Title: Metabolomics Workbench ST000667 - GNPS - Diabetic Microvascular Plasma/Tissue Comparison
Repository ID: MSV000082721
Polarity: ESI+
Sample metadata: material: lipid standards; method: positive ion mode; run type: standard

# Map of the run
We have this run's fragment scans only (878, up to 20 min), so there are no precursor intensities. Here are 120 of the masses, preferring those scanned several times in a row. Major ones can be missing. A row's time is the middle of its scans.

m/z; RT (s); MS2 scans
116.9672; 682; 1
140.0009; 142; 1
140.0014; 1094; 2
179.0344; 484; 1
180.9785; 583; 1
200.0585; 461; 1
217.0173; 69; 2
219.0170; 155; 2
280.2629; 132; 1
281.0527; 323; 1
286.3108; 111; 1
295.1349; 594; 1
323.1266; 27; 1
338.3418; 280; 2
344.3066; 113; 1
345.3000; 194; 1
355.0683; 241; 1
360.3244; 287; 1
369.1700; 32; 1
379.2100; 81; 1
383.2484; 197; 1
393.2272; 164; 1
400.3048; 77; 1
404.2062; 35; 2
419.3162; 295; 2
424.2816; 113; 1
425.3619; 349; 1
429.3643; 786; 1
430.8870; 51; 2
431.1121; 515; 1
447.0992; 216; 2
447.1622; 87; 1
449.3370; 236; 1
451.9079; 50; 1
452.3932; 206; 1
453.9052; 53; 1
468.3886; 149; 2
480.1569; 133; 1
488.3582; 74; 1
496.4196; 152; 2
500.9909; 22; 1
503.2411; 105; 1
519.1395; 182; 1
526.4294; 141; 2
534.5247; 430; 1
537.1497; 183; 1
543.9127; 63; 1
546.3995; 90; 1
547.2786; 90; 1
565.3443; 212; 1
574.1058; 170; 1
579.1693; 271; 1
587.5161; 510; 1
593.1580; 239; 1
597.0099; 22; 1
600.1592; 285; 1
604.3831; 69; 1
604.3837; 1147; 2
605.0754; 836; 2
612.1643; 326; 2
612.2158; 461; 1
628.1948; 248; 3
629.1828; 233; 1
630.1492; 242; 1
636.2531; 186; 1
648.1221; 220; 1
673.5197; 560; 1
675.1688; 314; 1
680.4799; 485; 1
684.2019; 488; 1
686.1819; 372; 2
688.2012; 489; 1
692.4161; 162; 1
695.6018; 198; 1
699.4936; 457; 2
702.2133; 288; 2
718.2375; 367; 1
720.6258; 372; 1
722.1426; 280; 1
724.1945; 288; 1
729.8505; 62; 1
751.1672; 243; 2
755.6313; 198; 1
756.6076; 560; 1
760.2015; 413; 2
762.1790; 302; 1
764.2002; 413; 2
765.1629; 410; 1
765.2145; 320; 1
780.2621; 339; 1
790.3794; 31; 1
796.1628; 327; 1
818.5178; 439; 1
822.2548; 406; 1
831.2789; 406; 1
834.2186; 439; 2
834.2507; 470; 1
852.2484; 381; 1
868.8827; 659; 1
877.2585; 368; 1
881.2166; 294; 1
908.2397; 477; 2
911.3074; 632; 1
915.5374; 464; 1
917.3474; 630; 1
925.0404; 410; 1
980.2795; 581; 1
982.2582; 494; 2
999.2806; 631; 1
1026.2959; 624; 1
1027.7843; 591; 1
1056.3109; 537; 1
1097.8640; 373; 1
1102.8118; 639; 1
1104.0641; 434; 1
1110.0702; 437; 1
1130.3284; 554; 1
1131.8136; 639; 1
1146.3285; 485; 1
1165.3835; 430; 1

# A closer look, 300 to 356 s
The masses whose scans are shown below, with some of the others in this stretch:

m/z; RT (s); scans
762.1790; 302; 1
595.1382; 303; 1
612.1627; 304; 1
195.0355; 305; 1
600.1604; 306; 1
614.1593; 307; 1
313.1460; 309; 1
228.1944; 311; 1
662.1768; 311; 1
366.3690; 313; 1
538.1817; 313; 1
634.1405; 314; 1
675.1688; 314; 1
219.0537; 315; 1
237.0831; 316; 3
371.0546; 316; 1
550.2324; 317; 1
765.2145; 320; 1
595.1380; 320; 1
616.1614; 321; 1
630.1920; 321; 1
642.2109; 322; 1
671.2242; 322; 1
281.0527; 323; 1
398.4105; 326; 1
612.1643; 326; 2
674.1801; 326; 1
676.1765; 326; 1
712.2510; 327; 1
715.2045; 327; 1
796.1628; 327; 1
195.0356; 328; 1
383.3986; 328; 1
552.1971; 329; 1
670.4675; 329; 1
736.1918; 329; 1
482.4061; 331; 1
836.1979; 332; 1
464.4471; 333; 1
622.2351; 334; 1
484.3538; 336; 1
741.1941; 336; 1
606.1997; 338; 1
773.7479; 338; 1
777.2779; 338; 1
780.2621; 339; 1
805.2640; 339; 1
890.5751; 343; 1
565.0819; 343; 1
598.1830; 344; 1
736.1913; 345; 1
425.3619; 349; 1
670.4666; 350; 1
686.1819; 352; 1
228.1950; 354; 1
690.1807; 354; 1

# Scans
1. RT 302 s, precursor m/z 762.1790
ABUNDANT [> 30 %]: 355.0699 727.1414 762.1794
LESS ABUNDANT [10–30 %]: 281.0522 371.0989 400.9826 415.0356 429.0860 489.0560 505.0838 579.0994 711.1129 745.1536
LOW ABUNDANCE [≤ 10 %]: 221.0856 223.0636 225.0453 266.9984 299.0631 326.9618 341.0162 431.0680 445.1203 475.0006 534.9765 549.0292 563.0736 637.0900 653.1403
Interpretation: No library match. No confident formula. Losses from the precursor: NH3 to 745.1536, H2O + NH3 to 727.1414.

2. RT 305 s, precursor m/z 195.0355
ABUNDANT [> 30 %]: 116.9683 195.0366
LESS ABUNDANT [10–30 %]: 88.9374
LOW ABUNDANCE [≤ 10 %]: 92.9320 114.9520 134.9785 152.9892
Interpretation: Likely inorganic or metal-containing ion. Estimated probability 0.80.

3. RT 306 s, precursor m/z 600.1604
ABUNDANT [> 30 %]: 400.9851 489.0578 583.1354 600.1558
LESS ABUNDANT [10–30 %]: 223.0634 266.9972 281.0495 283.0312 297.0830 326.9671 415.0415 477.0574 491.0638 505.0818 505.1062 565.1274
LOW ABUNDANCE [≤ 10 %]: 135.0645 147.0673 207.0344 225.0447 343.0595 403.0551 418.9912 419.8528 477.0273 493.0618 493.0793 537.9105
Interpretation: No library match. Tentative formulas, best first: C28H30N3O10S+, score 0.15. Losses from the precursor: NH3 to 583.1354, H2O + NH3 to 565.1274.

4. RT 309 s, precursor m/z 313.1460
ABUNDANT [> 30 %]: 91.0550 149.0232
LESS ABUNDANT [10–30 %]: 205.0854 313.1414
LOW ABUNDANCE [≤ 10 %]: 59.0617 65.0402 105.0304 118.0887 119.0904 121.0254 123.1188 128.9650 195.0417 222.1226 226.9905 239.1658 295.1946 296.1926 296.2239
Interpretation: [M+H]+ of C19H20O4; probably Benzyl butyl phthalate, CCCCOC(=O)c1ccccc1C(=O)OCc1ccccc1 or a near isomer. Estimated probability 0.80. Class: Benzene and substituted derivatives.
Chance of each structure for C19H20O4 [M+H]+:
44% Benzyl butyl phthalate, CCCCOC(=O)c1ccccc1C(=O)OCc1ccccc1
56% other
Assigned peaks:
91.0550 C7H7+
149.0232 C8H5O3+
205.0854 C12H13O3+
313.1414 precursor

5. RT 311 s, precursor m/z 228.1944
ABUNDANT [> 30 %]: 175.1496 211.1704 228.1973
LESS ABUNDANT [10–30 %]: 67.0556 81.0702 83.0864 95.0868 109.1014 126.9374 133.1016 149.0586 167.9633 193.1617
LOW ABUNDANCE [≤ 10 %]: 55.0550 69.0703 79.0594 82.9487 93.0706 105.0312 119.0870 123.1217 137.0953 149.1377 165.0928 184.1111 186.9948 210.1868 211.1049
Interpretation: Tentatively 1-(heptan-2-ylamino)cyclopentane-1-carboxylic acid, CCCCCC(C)NC1(C(=O)O)CCCC1 (C13H25NO2, [M+H]+). Estimated probability 0.63.
Chance of each structure for C13H25NO2 [M+H]+:
63% 1-(heptan-2-ylamino)cyclopentane-1-carboxylic acid, CCCCCC(C)NC1(C(=O)O)CCCC1
37% other
Assigned peaks:
55.0550 C4H7+
67.0556 C5H7+
69.0703 C5H9+
81.0702 C6H9+
83.0864 C6H11+
93.0706 C7H9+
95.0868 C7H11+
109.1014 C8H13+
119.0870 C9H11+
133.1016 C10H13+
175.1496 C13H19+ (2 H2O + NH3 lost)
210.1868 C13H24NO+ (H2O lost)
211.1704 C13H23O2+ (NH3 lost)
228.1973 precursor

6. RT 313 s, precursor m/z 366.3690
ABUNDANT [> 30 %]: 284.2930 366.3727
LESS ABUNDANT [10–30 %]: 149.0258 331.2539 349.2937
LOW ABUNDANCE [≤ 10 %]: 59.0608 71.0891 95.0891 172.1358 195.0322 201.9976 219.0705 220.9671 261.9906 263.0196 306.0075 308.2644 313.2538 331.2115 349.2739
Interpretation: Best ion formula, uncertain: C24H48NO+. This scan alone may not settle the call.

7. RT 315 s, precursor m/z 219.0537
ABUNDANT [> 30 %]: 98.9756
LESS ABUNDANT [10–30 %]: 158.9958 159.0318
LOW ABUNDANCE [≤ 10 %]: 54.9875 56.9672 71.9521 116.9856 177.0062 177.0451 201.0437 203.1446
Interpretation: Likely metal adduct ion. Estimated probability 0.60.

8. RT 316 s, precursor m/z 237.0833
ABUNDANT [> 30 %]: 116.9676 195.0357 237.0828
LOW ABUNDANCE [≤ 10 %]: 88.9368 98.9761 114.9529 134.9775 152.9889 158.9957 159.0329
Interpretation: Likely inorganic or metal-containing ion. Estimated probability 0.93.

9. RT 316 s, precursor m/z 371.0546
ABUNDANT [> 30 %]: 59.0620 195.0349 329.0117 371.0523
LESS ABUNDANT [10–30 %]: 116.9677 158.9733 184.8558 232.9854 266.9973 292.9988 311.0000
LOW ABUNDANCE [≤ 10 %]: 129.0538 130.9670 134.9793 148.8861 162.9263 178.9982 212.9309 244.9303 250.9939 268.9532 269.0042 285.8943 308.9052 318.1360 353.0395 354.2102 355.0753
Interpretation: Likely metal adduct ion. This scan alone may not settle the call. Estimated probability 0.70.

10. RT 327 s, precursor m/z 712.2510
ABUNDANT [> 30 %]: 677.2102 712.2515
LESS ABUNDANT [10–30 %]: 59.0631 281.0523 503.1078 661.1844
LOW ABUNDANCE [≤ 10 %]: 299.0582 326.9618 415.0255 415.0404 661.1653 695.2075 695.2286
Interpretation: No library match. No confident formula. Losses from the precursor: H2O + NH3 to 677.2102.

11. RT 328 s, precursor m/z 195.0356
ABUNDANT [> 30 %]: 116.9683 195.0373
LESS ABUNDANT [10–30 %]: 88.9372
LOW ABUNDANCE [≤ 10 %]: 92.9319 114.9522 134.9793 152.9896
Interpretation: Likely inorganic or metal-containing ion. Estimated probability 0.80.

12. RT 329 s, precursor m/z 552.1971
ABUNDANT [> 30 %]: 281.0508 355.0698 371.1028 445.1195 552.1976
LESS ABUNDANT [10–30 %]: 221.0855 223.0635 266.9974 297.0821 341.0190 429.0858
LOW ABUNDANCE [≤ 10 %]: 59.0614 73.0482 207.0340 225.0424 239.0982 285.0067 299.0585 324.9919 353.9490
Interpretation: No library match. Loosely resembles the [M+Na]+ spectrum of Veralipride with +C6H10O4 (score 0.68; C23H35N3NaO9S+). No confident formula.

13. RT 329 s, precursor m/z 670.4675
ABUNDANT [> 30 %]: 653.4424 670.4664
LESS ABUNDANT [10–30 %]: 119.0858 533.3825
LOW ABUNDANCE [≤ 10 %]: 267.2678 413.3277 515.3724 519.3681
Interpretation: Ion C40H64NO7+, likely [M+NH4]+ of C40H60O7; structure open. Estimated probability 0.79.
Assigned peaks:
119.0858 C9H11+
413.3277 C24H45O5+
515.3724 C32H51O5+
533.3825 C32H53O6+
653.4424 C40H61O7+ (NH3 lost)
670.4664 precursor

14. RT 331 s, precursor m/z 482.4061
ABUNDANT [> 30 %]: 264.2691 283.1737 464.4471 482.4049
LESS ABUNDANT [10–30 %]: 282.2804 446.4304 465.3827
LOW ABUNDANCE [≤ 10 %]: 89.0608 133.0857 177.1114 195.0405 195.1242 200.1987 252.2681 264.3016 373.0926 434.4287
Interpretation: Best ion formula, uncertain: C25H56NO7+. This scan alone may not settle the call. Estimated probability 0.83.
Assigned peaks:
252.2681 C17H34N+
264.2691 C18H34N+
283.1737 C12H27O7+
465.3827 C25H53O7+ (NH3 lost)
482.4049 precursor

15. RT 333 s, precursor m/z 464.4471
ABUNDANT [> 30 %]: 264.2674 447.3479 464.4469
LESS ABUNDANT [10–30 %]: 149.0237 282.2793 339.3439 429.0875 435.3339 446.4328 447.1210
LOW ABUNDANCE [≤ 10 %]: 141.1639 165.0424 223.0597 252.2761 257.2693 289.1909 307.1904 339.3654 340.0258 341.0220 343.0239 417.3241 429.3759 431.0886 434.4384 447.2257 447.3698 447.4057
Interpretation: Best ion formula, uncertain: C30H58NO2+. Estimated probability 0.74. Class: Sphingolipids.
Assigned peaks:
141.1639 C10H21+
264.2674 C18H34N+
282.2793 C18H36NO+
339.3654 C23H47O+
434.4384 C29H56NO+ (CH2O lost)
446.4328 C30H56NO+ (H2O lost)
464.4469 precursor

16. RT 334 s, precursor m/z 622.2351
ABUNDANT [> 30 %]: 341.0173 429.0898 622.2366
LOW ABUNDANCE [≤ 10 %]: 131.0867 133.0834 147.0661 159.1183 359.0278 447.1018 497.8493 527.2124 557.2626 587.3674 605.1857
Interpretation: Likely siloxane background ion. Estimated probability 0.95.

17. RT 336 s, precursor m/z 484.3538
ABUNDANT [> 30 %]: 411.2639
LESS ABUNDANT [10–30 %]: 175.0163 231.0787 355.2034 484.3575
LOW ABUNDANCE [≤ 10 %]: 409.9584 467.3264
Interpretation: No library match. Tentative formulas, best first: C29H46N3O3+, score 0.54. The first would be C29H45N3O3 as [M+H]+. Under C29H46N3O3+: fragments: 467.3264 C29H43N2O3+, 411.2639 C25H35N2O3+, 355.2034 C21H27N2O3+.

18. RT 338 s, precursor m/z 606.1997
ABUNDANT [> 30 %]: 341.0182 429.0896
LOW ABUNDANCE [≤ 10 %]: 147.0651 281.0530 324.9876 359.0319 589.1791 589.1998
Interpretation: Likely siloxane background ion. Estimated probability 0.95.

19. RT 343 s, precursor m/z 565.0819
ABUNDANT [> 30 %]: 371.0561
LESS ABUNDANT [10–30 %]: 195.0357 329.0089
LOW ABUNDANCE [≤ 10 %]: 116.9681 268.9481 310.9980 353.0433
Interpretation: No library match. Tentative formulas, best first: C27H22N2O8PS+, score 0.11.

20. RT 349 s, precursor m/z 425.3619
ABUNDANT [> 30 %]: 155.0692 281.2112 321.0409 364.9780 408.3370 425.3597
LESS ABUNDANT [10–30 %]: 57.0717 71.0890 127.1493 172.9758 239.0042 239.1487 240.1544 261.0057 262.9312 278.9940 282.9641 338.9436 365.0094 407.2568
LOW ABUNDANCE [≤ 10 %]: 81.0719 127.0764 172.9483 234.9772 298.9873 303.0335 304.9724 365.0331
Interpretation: Tentatively DINCH, CC(C)CCCCCCOC(=O)C1CCCCC1C(=O)OCCCCCCC(C)C (C26H48O4, [M+H]+).

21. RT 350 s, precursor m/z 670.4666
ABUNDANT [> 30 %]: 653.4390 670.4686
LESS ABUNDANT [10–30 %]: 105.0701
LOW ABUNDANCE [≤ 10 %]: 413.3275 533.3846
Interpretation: [M+NH4]+ of C40H60O7; a weak lead is CCCCCCCCCCCCCCCCCC(=O)OCC(O)C1OC(c2ccc(C)cc2)OC2COC(c3ccc(C)cc3)OC21 or something close to it. Estimated probability 0.59.
Assigned peaks:
105.0701 C8H9+
413.3275 C24H45O5+
533.3846 C32H53O6+
653.4390 C40H61O7+ (NH3 lost)
670.4686 precursor

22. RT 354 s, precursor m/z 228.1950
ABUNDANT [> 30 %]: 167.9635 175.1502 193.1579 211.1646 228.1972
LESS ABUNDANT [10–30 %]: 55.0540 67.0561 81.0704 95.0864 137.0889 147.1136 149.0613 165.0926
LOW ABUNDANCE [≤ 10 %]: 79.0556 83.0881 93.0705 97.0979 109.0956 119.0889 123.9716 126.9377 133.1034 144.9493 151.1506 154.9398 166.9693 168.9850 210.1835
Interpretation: Composition C13H26NO2+; not identified further.

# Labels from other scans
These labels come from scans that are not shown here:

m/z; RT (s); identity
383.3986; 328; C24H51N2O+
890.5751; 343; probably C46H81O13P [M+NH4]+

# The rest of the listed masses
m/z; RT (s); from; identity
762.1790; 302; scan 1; not assigned
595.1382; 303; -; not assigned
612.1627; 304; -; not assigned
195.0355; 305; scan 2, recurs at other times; probably an inorganic or metal-containing ion (perhaps background, or a peak's tail)
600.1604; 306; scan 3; not assigned
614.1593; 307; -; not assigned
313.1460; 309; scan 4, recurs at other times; likely Benzyl butyl phthalate or an isomer, C19H20O4 [M+H]+, usually a lab contaminant (perhaps background, or a peak's tail)
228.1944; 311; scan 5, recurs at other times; tentatively 1-(heptan-2-ylamino)cyclopentane-1-carboxylic acid, C13H25NO2 [M+H]+ (perhaps background, or a peak's tail)
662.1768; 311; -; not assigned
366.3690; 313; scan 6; tentatively C24H48NO+
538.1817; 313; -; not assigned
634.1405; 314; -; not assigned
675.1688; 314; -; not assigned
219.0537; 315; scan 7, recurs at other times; probably a metal adduct ion (perhaps background, or a peak's tail)
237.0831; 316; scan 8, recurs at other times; probably an inorganic or metal-containing ion (perhaps background, or a peak's tail)
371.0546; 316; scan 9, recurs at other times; probably a metal adduct ion (perhaps background, or a peak's tail)
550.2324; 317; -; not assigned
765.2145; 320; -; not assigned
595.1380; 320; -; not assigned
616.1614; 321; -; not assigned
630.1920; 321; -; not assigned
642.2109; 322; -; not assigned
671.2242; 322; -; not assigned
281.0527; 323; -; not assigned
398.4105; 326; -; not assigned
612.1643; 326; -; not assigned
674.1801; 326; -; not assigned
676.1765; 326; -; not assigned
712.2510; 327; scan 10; not assigned
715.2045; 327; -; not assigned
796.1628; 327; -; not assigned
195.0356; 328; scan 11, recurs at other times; probably an inorganic or metal-containing ion (perhaps background, or a peak's tail)
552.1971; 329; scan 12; not assigned
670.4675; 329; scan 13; probably C40H60O7 [M+NH4]+
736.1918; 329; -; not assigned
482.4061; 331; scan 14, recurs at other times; tentatively C25H56NO7+ (perhaps background, or a peak's tail)
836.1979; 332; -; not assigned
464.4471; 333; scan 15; tentatively C30H58NO2+
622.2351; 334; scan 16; probably a siloxane background ion
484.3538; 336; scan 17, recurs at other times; not assigned (perhaps background, or a peak's tail)
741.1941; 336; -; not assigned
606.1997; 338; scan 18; probably a siloxane background ion
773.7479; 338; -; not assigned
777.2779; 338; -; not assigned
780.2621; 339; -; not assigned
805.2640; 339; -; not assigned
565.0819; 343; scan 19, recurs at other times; not assigned (perhaps background, or a peak's tail)
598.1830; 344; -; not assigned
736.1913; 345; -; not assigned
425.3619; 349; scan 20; tentatively DINCH, C26H48O4 [M+H]+, usually a lab contaminant
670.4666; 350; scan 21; tentatively CCCCCCCCCCCCCCCCCC(=O)OCC(O)C1OC(c2ccc(C)cc2)OC2COC(c3ccc(C)cc3)OC21 or an isomer, C40H60O7 [M+NH4]+, usually a lab contaminant
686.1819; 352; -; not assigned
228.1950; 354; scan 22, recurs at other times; probably C13H26NO2+ (perhaps background, or a peak's tail)
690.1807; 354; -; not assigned